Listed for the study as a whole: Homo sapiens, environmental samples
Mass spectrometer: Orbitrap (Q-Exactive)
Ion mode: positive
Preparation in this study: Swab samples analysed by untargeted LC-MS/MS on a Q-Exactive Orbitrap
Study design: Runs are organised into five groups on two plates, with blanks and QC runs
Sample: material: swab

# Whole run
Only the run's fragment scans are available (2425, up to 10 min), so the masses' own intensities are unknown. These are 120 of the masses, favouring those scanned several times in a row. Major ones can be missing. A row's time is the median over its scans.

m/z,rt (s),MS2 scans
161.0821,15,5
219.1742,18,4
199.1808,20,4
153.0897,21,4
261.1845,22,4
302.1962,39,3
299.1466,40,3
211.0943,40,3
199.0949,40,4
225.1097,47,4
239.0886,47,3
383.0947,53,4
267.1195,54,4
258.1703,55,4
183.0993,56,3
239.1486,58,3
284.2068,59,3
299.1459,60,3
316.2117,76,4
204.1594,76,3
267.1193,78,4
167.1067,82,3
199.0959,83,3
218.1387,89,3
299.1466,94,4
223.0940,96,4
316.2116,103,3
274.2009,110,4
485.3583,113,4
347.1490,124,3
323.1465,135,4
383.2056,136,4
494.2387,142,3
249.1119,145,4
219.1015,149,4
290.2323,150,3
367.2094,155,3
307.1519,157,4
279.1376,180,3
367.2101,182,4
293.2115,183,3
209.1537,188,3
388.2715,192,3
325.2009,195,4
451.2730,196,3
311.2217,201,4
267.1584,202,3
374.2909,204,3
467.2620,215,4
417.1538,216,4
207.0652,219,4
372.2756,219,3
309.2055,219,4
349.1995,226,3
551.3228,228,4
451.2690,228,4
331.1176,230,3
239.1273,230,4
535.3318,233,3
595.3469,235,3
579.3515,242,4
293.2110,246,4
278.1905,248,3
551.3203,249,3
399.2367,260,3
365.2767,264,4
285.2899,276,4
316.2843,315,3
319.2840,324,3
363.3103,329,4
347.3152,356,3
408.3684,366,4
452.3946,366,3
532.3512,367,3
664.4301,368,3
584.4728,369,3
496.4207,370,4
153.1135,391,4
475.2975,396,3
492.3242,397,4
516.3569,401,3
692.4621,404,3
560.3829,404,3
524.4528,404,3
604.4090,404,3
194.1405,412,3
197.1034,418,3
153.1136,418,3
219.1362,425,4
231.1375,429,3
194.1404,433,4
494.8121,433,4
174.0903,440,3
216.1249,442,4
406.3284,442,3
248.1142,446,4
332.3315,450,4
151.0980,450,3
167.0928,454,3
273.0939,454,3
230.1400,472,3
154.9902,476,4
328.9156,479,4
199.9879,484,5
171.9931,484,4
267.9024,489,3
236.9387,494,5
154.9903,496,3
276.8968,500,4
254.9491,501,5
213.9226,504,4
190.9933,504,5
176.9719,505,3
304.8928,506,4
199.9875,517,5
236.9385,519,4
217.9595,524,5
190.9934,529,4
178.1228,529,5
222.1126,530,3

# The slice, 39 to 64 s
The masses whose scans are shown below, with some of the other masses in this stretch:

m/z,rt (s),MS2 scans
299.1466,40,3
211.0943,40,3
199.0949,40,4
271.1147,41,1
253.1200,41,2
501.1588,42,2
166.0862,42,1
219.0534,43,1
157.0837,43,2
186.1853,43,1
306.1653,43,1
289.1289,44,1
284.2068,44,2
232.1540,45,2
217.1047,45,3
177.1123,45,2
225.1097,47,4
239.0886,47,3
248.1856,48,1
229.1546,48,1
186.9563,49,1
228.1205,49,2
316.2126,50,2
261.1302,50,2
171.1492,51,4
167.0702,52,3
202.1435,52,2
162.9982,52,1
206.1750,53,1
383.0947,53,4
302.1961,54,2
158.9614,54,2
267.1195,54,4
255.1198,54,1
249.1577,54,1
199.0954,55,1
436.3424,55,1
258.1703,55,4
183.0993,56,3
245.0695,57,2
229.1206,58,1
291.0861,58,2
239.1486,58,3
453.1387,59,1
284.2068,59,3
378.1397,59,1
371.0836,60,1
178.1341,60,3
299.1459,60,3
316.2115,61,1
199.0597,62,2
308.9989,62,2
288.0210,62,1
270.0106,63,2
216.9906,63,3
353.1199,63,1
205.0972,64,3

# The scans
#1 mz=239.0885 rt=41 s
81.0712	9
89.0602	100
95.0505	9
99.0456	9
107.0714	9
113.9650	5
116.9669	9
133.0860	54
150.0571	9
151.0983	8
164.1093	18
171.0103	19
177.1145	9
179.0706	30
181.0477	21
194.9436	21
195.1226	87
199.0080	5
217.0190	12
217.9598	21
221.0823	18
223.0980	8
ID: Fragments with one fitting formula: 133.0860 C6H13O3+, 89.0602 C4H9O2+. Commonly read as 133.0860 (polyethylene glycol unit), 89.0602 (polyethylene glycol unit), though other structures fit. No confident formula. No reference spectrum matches.

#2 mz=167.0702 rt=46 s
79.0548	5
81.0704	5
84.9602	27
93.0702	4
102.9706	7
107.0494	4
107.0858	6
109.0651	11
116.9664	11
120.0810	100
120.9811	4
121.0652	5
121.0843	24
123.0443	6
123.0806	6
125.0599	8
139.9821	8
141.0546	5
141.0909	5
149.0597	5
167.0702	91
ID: Fragments with one fitting formula: 125.0599 C7H9O2+, 123.0806 C8H11O+, 123.0443 C7H7O2+, 121.0652 C8H9O+, 109.0651 C7H9O+, 107.0858 C8H11+, 81.0704 C6H9+. No confident formula. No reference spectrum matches.

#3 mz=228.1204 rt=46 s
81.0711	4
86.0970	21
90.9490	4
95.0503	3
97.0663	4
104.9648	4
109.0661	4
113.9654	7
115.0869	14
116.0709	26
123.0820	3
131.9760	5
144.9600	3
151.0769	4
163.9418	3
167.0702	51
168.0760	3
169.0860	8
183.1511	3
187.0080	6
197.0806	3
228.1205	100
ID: Ion formula probably C9H19NNaO4+. Another ion of the same compound would help confirm this.

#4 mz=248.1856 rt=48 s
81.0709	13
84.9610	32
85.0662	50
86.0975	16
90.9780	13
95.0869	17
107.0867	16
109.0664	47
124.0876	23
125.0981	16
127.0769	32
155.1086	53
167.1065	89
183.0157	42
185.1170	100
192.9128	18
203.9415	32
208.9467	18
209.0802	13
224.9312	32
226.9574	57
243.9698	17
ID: Ion formula probably C12H26NO4+. This scan alone may not settle the call. Much of the strong signal is not assigned to this ion.

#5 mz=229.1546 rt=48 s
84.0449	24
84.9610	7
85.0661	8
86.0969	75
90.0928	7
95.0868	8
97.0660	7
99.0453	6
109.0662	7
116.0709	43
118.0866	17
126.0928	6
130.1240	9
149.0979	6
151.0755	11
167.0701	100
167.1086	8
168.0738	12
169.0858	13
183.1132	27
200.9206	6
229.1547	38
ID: C11H21N2O3+; most likely C11H20N2O3 as [M+H]+. No structure assigned. Class: Carboxylic acids and derivatives. This scan alone may not settle the call.
Peak assignments: 84.0449: C4H6NO+; 86.0969: C5H12N+; 116.0709: C5H10NO2+; 118.0866: C5H12NO2+; 151.0755: C9H11O2+; 169.0858: C9H13O3+; 183.1132: C9H15N2O2+; 229.1547: C11H21N2O3+ (precursor)
Structure candidates for C11H20N2O3 [M+H]+, most likely first: Leucylproline, CC(C)CC(N)C(=O)N1CCCC1C(=O)O (0.09); H-Ile-Pro-OH, CCC(C)C(N)C(=O)N1CCCC1C(=O)O (0.03); none of these (0.88)

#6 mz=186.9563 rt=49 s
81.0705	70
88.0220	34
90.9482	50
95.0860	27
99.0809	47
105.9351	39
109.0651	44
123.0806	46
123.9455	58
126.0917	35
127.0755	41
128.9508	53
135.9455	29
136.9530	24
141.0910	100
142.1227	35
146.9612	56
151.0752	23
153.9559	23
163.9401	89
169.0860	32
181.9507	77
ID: Reads as iron adduct ion (FeC4H5NO4+). This scan alone may not settle the call.

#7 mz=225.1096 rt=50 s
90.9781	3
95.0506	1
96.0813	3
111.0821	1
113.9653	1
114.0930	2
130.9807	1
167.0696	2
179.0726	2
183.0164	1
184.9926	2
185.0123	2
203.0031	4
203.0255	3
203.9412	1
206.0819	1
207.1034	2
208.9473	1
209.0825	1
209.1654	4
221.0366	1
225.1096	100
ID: Ion formula probably C10H18NaO4+.

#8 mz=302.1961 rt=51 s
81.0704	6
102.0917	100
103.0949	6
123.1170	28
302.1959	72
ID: Tentatively CC1(C)CC(OC(=O)CCC(=O)O)CC(C)(C)N1CCO (C15H27NO5, [M+H]+).
Peak assignments: 81.0704: C6H9+; 102.0917: C5H12NO+; 123.1170: C9H15+; 302.1959: C15H28NO5+ (precursor)
Structure candidates for C15H27NO5 [M+H]+, most likely first: CC1(C)CC(OC(=O)CCC(=O)O)CC(C)(C)N1CCO (0.66); CC1(C)CC(O)CC(C)(C)N1CCOC(=O)CCC(=O)O (0.05); CCON1C(C)(C)CC(OC(=O)CCC(=O)O)CC1(C)C (0.04); CC(O)N1C(C)(C)CC(OC(=O)CCC(=O)O)CC1(C)C (0.03); none of these (0.22)

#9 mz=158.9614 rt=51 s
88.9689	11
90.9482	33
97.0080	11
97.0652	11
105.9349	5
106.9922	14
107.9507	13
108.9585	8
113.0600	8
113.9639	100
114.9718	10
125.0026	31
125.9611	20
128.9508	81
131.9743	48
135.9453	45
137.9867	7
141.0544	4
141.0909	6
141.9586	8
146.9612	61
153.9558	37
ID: Reads as salt cluster ion.

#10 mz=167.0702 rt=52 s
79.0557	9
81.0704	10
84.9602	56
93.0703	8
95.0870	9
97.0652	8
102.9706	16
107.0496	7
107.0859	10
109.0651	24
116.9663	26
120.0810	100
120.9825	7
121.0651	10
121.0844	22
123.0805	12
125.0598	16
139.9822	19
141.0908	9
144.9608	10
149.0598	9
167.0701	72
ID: Losses from the precursor: C2H2O to 125.0598, CO2 to 123.0805, C3H2O3 to 81.0704. Fragments with one fitting formula: 125.0598 C7H9O2+, 123.0805 C8H11O+, 121.0651 C8H9O+, 109.0651 C7H9O+, 107.0859 C8H11+, 107.0496 C7H7O+, 97.0652 C6H9O+, 93.0703 C7H9+, 81.0704 C6H9+. No confident formula. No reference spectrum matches.

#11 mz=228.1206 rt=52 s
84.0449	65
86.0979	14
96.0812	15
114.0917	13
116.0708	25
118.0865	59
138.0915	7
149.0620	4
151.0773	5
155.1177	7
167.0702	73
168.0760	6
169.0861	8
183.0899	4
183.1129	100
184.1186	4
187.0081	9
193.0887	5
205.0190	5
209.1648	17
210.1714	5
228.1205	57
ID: The ion is C9H19NNaO4+. Another ion of the same compound would help confirm this.

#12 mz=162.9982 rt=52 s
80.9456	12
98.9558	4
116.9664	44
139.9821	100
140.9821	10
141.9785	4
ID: Reads as inorganic or metal-containing ion.

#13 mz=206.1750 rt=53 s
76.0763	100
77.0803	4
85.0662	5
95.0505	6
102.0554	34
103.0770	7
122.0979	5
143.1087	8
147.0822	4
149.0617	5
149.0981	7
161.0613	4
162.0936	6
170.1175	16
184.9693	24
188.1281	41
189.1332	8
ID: Ion formula probably C10H24NO3+. This scan alone may not settle the call.

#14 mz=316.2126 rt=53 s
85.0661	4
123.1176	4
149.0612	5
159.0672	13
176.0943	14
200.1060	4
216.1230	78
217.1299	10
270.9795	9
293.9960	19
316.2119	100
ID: C16H30NO5+; most likely C16H29NO5 as [M+H]+. No structure assigned. This scan alone may not settle the call.
Peak assignments: 123.1176: C9H15+; 159.0672: C10H9NO+•; 216.1230: C10H18NO4+; 316.2119: C16H30NO5+ (precursor)
Structure candidates for C16H29NO5 [M+H]+, most likely first: COC(=O)CCC(=O)OCCN1C(C)(C)CC(O)CC1(C)C (0.44); C=C(CC(=O)OC)OOCCN1C(C)(C)CC(O)CC1(C)C (0.05); COC(=O)CCC(=O)OCCN1C(C)(C)CCC(O)C1(C)C (0.03); none of these (0.48)

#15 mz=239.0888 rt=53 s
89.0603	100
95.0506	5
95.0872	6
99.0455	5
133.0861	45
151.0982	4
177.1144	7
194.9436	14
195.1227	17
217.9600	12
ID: Fragments with one fitting formula: 133.0861 C6H13O3+, 89.0603 C4H9O2+. Commonly read as 133.0861 (polyethylene glycol unit), 89.0603 (polyethylene glycol unit), though other structures fit. No confident formula. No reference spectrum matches.

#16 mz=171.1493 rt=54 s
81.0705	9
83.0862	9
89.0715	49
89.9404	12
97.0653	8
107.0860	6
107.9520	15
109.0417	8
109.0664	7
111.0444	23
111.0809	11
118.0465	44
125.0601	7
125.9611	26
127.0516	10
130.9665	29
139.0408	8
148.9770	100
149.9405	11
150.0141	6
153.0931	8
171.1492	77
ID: Ion formula probably C9H19N2O+. Much of the strong signal is not assigned to this ion.

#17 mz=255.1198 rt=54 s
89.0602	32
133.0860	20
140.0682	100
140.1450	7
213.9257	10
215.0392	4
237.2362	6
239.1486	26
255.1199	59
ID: Ion formula probably C11H20NaO5+. The call may need more than this one scan. Much of the strong signal is not assigned to this ion.

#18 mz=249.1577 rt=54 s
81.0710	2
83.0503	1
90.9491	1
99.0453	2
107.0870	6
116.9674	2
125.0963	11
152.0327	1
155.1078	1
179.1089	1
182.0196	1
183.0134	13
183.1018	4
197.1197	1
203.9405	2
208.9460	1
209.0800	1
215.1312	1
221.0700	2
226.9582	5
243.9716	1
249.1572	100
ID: Ion formula probably C12H22N2NaO2+. This scan alone may not settle the call.

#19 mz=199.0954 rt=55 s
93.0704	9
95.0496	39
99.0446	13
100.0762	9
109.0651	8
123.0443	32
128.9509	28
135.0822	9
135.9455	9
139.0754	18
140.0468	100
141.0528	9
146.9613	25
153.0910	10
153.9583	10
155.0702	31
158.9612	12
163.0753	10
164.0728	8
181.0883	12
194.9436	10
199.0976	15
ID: C10H15O4+; most likely C10H14O4 as [M+H]+. No structure assigned. This scan alone may not settle the call.
Peak assignments: 93.0704: C7H9+; 95.0496: C6H7O+; 99.0446: C5H7O2+; 109.0651: C7H9O+; 123.0443: C7H7O2+; 139.0754: C8H11O2+; 140.0468: C7H8O3+•; 153.0910: C9H13O2+; 155.0702: C8H11O3+; 163.0753: C10H11O2+; 199.0976: C10H15O4+ (precursor)

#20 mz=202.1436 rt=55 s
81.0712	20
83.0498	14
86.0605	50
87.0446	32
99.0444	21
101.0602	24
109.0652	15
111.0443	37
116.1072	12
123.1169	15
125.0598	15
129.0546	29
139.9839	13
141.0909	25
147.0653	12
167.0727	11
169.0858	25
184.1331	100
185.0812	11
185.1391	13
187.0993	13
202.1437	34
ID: C10H20NO3+; most likely C10H19NO3 as [M+H]+. No structure assigned.
Peak assignments: 83.0498: C5H7O+; 86.0605: C4H8NO+; 87.0446: C4H7O2+; 99.0444: C5H7O2+; 101.0602: C5H9O2+; 109.0652: C7H9O+; 111.0443: C6H7O2+; 116.1072: C6H14NO+; 123.1169: C9H15+; 125.0598: C7H9O2+; 129.0546: C6H9O3+; 141.0909: C8H13O2+; 184.1331: C10H18NO2+; 202.1437: C10H20NO3+ (precursor)

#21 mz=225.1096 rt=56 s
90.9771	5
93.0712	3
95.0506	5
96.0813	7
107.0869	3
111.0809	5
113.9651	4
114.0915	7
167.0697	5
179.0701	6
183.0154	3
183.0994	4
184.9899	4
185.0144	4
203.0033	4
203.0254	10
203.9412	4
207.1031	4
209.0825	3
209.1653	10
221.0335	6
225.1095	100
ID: Ion formula probably C10H18NaO4+.

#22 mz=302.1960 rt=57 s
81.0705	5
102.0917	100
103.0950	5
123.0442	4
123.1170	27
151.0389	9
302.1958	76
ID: Likely CC1(C)CC(OC(=O)CCC(=O)O)CC(C)(C)N1CCO (C15H27NO5, [M+H]+).
Peak assignments: 81.0705: C6H9+; 102.0917: C5H12NO+; 123.0442: C7H7O2+; 123.1170: C9H15+; 151.0389: C8H7O3+; 302.1958: C15H28NO5+ (precursor)
Structure candidates for C15H27NO5 [M+H]+, most likely first: CC1(C)CC(OC(=O)CCC(=O)O)CC(C)(C)N1CCO (0.71); none of these (0.29)

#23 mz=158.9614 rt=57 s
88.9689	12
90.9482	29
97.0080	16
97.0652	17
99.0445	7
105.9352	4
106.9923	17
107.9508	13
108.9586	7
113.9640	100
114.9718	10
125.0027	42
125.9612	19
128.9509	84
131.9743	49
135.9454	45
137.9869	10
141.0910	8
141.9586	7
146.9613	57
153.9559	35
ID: Reads as salt cluster ion.

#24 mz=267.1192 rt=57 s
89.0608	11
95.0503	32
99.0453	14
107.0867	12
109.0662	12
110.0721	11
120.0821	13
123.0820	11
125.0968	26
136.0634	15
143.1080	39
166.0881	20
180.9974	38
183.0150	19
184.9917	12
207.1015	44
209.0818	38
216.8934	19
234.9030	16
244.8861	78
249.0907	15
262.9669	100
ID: Fragments with one fitting formula: 125.0968 C8H13O+. No confident formula. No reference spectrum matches.

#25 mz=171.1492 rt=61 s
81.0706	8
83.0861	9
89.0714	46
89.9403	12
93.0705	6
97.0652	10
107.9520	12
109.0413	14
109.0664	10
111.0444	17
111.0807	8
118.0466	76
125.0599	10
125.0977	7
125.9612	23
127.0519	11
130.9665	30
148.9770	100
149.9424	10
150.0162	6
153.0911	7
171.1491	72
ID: Ion formula probably C9H19N2O+. This scan alone may not settle the call. Much of the strong signal is not assigned to this ion.

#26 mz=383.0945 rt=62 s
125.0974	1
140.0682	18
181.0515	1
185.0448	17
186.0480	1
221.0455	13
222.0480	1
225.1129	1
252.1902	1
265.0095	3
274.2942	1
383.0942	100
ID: The ion is C15H20NaO10+.
Peak assignments: 185.0448: C8H9O5+; 221.0455: C11H9O5+; 225.1129: C12H17O4+; 383.0942: C15H20NaO10+ (precursor)

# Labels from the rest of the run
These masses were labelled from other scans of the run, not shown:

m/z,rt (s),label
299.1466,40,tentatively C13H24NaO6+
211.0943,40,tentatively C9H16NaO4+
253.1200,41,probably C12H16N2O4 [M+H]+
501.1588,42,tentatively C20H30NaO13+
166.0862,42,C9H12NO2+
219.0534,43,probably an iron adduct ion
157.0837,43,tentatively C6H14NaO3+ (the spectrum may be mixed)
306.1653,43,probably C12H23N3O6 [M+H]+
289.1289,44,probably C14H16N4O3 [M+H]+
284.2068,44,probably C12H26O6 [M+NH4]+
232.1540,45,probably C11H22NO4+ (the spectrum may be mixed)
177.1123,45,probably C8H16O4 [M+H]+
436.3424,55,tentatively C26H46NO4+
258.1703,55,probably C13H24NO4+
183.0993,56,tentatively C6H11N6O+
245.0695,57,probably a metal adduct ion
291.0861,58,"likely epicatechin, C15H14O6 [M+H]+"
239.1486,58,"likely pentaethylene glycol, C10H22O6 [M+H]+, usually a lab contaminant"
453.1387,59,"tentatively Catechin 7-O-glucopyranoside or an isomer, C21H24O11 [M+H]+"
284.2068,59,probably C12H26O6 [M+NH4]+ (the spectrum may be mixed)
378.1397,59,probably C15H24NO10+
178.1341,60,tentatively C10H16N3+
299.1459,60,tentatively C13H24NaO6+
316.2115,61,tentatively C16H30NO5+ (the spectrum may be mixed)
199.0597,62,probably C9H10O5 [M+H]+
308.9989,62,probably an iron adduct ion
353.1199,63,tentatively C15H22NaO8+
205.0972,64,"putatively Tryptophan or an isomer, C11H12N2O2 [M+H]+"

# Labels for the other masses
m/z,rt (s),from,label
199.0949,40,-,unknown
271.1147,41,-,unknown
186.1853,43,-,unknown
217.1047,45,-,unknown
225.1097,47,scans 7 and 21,tentatively C10H18NaO4+
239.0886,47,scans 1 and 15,unknown
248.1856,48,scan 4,tentatively C12H26NO4+ (the spectrum may be mixed)
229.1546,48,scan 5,probably C11H20N2O3 [M+H]+
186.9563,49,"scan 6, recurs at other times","probably an iron adduct ion (perhaps background, or a peak's tail)"
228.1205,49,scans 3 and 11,tentatively C9H19NNaO4+
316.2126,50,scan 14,probably C16H29NO5 [M+H]+
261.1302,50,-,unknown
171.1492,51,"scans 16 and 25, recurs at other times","tentatively C9H19N2O+ (the spectrum may be mixed) (perhaps background, or a peak's tail)"
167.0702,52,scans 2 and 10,unknown
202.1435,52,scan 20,probably C10H19NO3 [M+H]+
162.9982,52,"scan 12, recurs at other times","probably an inorganic or metal-containing ion (perhaps background, or a peak's tail)"
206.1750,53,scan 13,tentatively C10H24NO3+
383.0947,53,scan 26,C15H20NaO10+
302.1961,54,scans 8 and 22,"likely CC1(C)CC(OC(=O)CCC(=O)O)CC(C)(C)N1CCO, C15H27NO5 [M+H]+, usually a lab contaminant"
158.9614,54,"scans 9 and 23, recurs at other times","probably a salt cluster ion (perhaps background, or a peak's tail)"
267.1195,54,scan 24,unknown
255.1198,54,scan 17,tentatively C11H20NaO5+ (the spectrum may be mixed)
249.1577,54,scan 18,tentatively C12H22N2NaO2+
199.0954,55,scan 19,probably C10H14O4 [M+H]+
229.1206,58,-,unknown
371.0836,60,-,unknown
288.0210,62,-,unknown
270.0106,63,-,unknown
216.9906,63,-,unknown